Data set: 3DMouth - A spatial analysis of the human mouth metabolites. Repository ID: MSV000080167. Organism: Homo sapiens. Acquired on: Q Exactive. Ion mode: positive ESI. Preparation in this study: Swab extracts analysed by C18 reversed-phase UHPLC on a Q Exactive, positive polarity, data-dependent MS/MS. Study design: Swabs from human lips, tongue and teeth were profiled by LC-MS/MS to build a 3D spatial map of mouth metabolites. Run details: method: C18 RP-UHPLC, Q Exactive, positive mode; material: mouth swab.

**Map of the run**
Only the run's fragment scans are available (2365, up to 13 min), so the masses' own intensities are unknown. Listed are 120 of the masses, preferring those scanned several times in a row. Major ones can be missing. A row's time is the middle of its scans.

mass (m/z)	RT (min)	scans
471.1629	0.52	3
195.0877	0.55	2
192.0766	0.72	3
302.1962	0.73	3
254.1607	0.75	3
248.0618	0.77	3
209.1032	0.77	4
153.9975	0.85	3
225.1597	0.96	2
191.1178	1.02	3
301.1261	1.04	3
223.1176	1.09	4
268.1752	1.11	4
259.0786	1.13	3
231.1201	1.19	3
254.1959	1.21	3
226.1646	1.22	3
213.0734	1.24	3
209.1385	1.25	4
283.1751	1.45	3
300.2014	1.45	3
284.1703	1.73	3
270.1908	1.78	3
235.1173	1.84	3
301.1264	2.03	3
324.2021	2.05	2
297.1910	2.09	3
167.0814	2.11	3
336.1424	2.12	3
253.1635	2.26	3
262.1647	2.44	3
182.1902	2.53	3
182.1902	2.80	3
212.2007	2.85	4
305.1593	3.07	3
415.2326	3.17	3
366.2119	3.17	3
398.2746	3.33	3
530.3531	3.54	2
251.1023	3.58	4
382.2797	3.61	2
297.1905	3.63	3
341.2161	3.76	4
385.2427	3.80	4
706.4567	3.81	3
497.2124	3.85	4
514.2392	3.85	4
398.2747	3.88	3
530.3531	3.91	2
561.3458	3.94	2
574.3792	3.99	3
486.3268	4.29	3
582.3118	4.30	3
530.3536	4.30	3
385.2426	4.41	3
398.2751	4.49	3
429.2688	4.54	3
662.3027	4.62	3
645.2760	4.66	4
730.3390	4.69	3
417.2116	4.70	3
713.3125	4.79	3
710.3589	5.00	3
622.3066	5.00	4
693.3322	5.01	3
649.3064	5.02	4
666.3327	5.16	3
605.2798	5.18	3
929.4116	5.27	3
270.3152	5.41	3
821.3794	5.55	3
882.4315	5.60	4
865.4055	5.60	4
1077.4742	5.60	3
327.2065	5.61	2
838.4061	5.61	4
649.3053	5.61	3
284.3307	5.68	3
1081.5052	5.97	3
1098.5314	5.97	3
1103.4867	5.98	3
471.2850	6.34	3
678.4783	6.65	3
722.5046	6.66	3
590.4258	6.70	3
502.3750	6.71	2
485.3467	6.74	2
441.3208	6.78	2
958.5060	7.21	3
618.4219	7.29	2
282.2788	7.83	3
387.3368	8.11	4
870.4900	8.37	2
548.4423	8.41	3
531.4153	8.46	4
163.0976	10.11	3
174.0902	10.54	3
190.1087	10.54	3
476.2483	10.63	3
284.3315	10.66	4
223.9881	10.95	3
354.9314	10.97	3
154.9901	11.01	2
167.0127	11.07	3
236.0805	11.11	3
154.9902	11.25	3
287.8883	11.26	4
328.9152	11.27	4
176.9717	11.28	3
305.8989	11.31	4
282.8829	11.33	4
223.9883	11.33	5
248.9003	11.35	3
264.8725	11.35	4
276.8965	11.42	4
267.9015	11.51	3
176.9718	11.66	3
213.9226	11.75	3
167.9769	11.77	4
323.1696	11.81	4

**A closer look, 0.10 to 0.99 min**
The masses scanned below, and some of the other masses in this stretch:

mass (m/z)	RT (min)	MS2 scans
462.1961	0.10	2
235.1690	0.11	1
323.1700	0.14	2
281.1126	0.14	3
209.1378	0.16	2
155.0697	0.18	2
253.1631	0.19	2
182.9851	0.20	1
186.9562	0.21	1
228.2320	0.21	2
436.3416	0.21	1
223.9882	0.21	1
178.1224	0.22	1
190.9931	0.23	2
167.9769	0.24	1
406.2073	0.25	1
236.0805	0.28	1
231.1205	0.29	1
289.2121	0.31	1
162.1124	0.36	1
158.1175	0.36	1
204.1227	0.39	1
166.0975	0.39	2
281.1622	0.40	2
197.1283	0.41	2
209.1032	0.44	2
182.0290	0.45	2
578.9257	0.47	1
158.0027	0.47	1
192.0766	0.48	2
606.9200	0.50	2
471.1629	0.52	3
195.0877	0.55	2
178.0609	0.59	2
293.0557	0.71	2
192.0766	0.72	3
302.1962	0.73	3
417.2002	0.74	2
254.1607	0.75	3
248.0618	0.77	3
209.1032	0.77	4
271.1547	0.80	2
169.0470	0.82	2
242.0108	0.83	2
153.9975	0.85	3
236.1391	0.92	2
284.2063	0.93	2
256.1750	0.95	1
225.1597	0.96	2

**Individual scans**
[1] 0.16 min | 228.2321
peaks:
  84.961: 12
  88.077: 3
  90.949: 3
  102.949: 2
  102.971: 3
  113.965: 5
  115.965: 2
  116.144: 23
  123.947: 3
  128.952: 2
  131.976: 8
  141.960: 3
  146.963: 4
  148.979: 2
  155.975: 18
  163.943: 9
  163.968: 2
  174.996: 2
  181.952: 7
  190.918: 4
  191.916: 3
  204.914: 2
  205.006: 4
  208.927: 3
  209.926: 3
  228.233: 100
Tentative composition C14H30NO+.

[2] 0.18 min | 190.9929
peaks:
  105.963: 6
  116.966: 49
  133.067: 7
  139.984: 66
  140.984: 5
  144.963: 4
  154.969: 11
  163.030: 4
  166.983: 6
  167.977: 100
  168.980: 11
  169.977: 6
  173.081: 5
Reads as inorganic or metal-containing ion. Estimated probability 0.80.

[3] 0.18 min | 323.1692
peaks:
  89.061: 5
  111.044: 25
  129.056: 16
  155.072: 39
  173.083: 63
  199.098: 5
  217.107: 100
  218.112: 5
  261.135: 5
Likely bis[2-(2-hydroxyethoxy)ethyl] hexanedioate, O=C(CCCCC(=O)OCCOCCO)OCCOCCO (C14H26O8, [M+H]+). Estimated probability 0.73. Class: Fatty Acyls.
Candidates for C14H26O8 [M+H]+, with the chance of each: 73% bis[2-(2-hydroxyethoxy)ethyl] hexanedioate, O=C(CCCCC(=O)OCCOCCO)OCCOCCO; 27% not listed
Peak formulas, by exact mass: 89.061 C4H9O2+ (piece *CCOCCO); 111.044 C6H7O2+; 129.056 C6H9O3+; 173.083 C8H13O4+; 217.107 C10H17O5+ (piece *C(=O)CCCCC(=O)OCCOCCO); 261.135 C12H21O6+ (piece *CCOC(=O)CCCCC(=O)OCCOCCO)

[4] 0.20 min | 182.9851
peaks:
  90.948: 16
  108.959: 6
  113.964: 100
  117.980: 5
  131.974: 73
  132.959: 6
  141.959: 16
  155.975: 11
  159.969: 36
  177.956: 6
Reads as inorganic or metal-containing ion. Estimated probability 0.80.

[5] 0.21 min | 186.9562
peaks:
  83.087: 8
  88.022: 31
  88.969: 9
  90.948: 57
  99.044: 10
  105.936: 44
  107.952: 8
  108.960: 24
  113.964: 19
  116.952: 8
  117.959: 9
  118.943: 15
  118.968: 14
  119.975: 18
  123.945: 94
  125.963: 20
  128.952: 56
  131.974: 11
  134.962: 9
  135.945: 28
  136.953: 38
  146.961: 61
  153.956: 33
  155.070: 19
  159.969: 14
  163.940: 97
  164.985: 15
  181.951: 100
Reads as inorganic or metal-containing ion. Estimated probability 0.80.

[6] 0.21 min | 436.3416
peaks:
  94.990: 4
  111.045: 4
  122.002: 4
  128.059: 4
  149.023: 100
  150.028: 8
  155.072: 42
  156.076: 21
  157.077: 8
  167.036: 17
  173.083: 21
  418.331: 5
Likely formula C26H42O4 ([M+NH4]+, ion C26H46NO4+). Estimated probability 0.78. Class: Benzene and substituted derivatives. A better scan would help confirm this.
Candidates for C26H42O4 [M+NH4]+, with the chance of each: 7% Dinonyl phthalate, CCCCCCCCCOC(=O)c1ccccc1C(=O)OCCCCCCCCC; 3% dinonan-2-yl benzene-1,3-dicarboxylate, CCCCCCCC(C)OC(=O)c1cccc(C(=O)OC(C)CCCCCCC)c1; 90% not listed
Peak formulas, by exact mass: 111.045 C6H7O2+; 149.023 C8H5O3+; 167.036 C8H7O4+; 173.083 C8H13O4+; 418.331 C26H44NO3+ loss of H2O

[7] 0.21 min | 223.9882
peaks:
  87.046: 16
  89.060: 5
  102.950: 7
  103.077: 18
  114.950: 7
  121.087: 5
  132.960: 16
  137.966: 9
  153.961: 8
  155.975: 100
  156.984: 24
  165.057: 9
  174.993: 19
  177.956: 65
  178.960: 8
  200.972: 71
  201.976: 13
Reads as inorganic or metal-containing ion. Estimated probability 0.80.

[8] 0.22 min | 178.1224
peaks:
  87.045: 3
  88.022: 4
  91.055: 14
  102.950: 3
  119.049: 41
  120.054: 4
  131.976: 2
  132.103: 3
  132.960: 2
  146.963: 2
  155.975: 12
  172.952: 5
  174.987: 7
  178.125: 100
Tentative composition C11H16NO+. Estimated probability 0.87.
Peak formulas, by exact mass: 91.055 C7H7+ loss of C4H9NO; 119.049 C8H7O+ loss of C3H9N; 178.125 C11H16NO+ (precursor)

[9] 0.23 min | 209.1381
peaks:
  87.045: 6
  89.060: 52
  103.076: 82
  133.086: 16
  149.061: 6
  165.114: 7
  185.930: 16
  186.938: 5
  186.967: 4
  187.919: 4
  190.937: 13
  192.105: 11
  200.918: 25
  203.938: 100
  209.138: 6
Composition C9H21O5+; not identified further.

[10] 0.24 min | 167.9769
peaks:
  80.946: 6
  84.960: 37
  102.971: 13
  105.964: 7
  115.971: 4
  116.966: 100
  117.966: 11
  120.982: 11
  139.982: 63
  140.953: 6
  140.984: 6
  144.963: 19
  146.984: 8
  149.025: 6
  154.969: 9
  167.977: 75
Reads as inorganic or metal-containing ion. Estimated probability 0.80.

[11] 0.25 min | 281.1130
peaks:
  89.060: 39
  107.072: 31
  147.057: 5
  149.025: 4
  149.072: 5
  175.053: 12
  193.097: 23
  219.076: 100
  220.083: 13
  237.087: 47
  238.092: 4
Tentative composition C13H17N2O5+. A better scan would help confirm this. Estimated probability 0.68.
Candidates for C13H18N2O6 [M+H-H2O]+, with the chance of each: 21% Cc1ccc(NC(=O)OCCO)cc1NC(=O)OCCO; 79% not listed
Peak formulas, by exact mass: 89.060 C4H9O2+; 107.072 C4H11O3+; 147.057 C8H7N2O+; 149.025 C8H5O3+; 149.072 C8H9N2O+; 175.053 C9H7N2O2+; 193.097 C10H13N2O2+ loss of C3H4O3; 219.076 C11H11N2O3+ loss of C2H6O2; 237.087 C11H13N2O4+ loss of C2H4O

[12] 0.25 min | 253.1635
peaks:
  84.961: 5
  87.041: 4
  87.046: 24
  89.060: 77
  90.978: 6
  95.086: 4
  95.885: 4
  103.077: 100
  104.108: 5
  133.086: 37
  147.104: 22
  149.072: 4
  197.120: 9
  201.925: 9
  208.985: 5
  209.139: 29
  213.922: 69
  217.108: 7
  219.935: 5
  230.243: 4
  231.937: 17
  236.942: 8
Tentatively 2,5,8,11,14-Pentaoxahexadecan-16-ol, COCCOCCOCCOCCOCCO or a related isomer (C11H24O6, [M+H]+). Estimated probability 0.64.
Candidates for C11H24O6 [M+H]+, with the chance of each: 38% 2,5,8,11,14-Pentaoxahexadecan-16-ol, COCCOCCOCCOCCOCCO; 62% not listed
Peak formulas, by exact mass: 87.046 C4H7O2+; 89.060 C4H9O2+; 95.086 C7H11+; 103.077 C5H11O2+; 147.104 C7H15O3+; 209.139 C9H21O5+ loss of C2H4O

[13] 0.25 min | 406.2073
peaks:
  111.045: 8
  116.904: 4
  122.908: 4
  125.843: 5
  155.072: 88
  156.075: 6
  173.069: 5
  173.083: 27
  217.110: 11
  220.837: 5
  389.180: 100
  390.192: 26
Tentatively 1,4,7,14,17-pentaoxacyclotricosane-8,13,18,23-tetrone, O=C1CCCCC(=O)OCCOC(=O)CCCCC(=O)OCCOCCO1 or a related isomer (C18H28O9, [M+NH4]+). Estimated probability 0.53. Class: Carboxylic acids and derivatives.
Candidates for C18H28O9 [M+NH4]+, with the chance of each: 38% 1,4,7,14,17-pentaoxacyclotricosane-8,13,18,23-tetrone, O=C1CCCCC(=O)OCCOC(=O)CCCCC(=O)OCCOCCO1; 62% not listed
Peak formulas, by exact mass: 111.045 C6H7O2+; 173.083 C8H13O4+; 217.110 C10H17O5+; 389.180 C18H29O9+ loss of NH3

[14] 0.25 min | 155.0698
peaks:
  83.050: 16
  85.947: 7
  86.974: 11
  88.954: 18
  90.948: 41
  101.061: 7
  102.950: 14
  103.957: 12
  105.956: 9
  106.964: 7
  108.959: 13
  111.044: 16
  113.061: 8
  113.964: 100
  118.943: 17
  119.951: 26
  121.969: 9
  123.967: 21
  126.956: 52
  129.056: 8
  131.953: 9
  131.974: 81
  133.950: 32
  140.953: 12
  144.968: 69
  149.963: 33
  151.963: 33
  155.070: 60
Composition C8H11O3+; not identified further. May be an in-source fragment. Much of the strong signal is not assigned to this ion.

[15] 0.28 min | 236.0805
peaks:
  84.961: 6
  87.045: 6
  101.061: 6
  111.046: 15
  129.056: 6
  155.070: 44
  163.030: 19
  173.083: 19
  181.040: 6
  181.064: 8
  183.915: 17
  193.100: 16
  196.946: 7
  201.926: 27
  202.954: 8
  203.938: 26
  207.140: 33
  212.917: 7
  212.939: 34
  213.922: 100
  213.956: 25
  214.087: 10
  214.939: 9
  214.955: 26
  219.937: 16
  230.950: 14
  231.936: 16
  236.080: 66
Low-mass fragments fit 87.045 C4H7O2+.

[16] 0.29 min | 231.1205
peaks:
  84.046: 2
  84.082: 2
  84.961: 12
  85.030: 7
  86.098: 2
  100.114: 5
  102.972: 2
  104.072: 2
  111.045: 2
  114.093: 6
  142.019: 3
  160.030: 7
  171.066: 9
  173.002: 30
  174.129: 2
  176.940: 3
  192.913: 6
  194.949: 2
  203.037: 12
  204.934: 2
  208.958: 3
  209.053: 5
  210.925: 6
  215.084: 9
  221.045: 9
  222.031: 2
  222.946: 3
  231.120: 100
Tentative composition C9H20NaO5+. A better scan would help confirm this.

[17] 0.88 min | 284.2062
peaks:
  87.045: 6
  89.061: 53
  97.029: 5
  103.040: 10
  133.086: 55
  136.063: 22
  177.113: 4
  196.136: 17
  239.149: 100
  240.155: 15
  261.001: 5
Tentatively 3,6,9,12,15-Pentaoxaheptadecan-1-ol, CCOCCOCCOCCOCCOCCO (C12H26O6, [M+NH4]+). Estimated probability 0.52. Class: Organooxygen compounds.
Candidates for C12H26O6 [M+NH4]+, with the chance of each: 52% 3,6,9,12,15-Pentaoxaheptadecan-1-ol, CCOCCOCCOCCOCCOCCO; 48% not listed
Peak formulas, by exact mass: 87.045 C4H7O2+; 89.061 C4H9O2+; 97.029 C5H5O2+; 103.040 C4H7O3+; 196.136 C11H18NO2+; 239.149 C10H23O6+ loss of C2H7N

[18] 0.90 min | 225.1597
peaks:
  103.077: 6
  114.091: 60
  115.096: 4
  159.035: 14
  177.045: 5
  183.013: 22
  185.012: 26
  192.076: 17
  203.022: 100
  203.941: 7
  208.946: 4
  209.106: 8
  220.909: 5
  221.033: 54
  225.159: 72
Tentative composition C12H21N2O2+. Much of the strong signal is not assigned to this ion.

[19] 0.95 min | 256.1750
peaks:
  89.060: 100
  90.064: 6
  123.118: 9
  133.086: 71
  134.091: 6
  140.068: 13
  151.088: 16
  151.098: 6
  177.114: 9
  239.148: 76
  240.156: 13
Likely pentaethylene glycol, OCCOCCOCCOCCOCCO (C10H22O6, [M+NH4]+). Estimated probability 0.89. Class: Organooxygen compounds.
Candidates for C10H22O6 [M+NH4]+, with the chance of each: 89% pentaethylene glycol, OCCOCCOCCOCCOCCO; 11% not listed
Peak formulas, by exact mass: 89.060 C4H9O2+ (piece *CCOCCO); 123.118 C9H15+; 151.098 C6H15O4+ (piece *OCCOCCOCCO); 177.114 C8H17O4+ (piece *CCOCCOCCOCCO); 239.148 C10H23O6+ loss of NH3

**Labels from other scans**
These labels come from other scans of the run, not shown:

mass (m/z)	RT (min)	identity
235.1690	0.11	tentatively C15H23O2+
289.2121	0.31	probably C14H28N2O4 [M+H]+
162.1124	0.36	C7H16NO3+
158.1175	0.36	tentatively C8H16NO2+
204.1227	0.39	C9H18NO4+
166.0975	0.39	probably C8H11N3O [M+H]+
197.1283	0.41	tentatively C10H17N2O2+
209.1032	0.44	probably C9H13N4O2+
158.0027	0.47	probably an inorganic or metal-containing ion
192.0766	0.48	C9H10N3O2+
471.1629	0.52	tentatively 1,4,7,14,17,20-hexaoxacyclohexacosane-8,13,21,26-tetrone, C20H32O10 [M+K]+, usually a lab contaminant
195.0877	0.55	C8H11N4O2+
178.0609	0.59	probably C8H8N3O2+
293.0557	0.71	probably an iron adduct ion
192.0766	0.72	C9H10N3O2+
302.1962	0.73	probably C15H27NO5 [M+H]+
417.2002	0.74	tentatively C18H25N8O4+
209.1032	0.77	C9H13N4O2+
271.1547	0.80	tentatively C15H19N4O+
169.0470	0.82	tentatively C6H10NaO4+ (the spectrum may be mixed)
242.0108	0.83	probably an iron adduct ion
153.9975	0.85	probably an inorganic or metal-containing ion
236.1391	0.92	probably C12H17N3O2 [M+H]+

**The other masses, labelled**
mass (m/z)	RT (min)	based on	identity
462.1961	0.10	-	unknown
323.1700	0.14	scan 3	likely bis[2-(2-hydroxyethoxy)ethyl] hexanedioate, C14H26O8 [M+H]+, usually a lab contaminant
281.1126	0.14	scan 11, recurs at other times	tentatively C13H17N2O5+ (perhaps background, or a peak's tail)
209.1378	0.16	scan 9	probably C9H21O5+
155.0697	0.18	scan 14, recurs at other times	probably C8H11O3+ (the spectrum may be mixed) (perhaps background, or a peak's tail)
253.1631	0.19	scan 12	tentatively 2,5,8,11,14-Pentaoxahexadecan-16-ol or an isomer, C11H24O6 [M+H]+, usually a lab contaminant
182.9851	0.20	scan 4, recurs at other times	probably an inorganic or metal-containing ion (perhaps background, or a peak's tail)
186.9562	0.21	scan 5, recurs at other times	probably an inorganic or metal-containing ion (perhaps background, or a peak's tail)
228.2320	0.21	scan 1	tentatively C14H30NO+
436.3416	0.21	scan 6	probably C26H42O4 [M+NH4]+
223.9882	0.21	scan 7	probably an inorganic or metal-containing ion
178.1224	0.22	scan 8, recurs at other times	tentatively C11H16NO+ (perhaps background, or a peak's tail)
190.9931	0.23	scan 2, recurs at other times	probably an inorganic or metal-containing ion (perhaps background, or a peak's tail)
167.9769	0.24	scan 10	probably an inorganic or metal-containing ion
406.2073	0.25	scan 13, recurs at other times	tentatively 1,4,7,14,17-pentaoxacyclotricosane-8,13,18,23-tetrone or an isomer, C18H28O9 [M+NH4]+, usually a lab contaminant (perhaps background, or a peak's tail)
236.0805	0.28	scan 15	unknown
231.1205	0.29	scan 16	tentatively C9H20NaO5+
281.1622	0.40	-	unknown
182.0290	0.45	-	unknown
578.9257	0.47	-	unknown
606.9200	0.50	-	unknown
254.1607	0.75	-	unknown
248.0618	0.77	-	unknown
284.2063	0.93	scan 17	tentatively 3,6,9,12,15-Pentaoxaheptadecan-1-ol, C12H26O6 [M+NH4]+, usually a lab contaminant
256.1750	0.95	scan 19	likely pentaethylene glycol, C10H22O6 [M+NH4]+, usually a lab contaminant
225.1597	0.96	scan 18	tentatively C12H21N2O2+ (the spectrum may be mixed)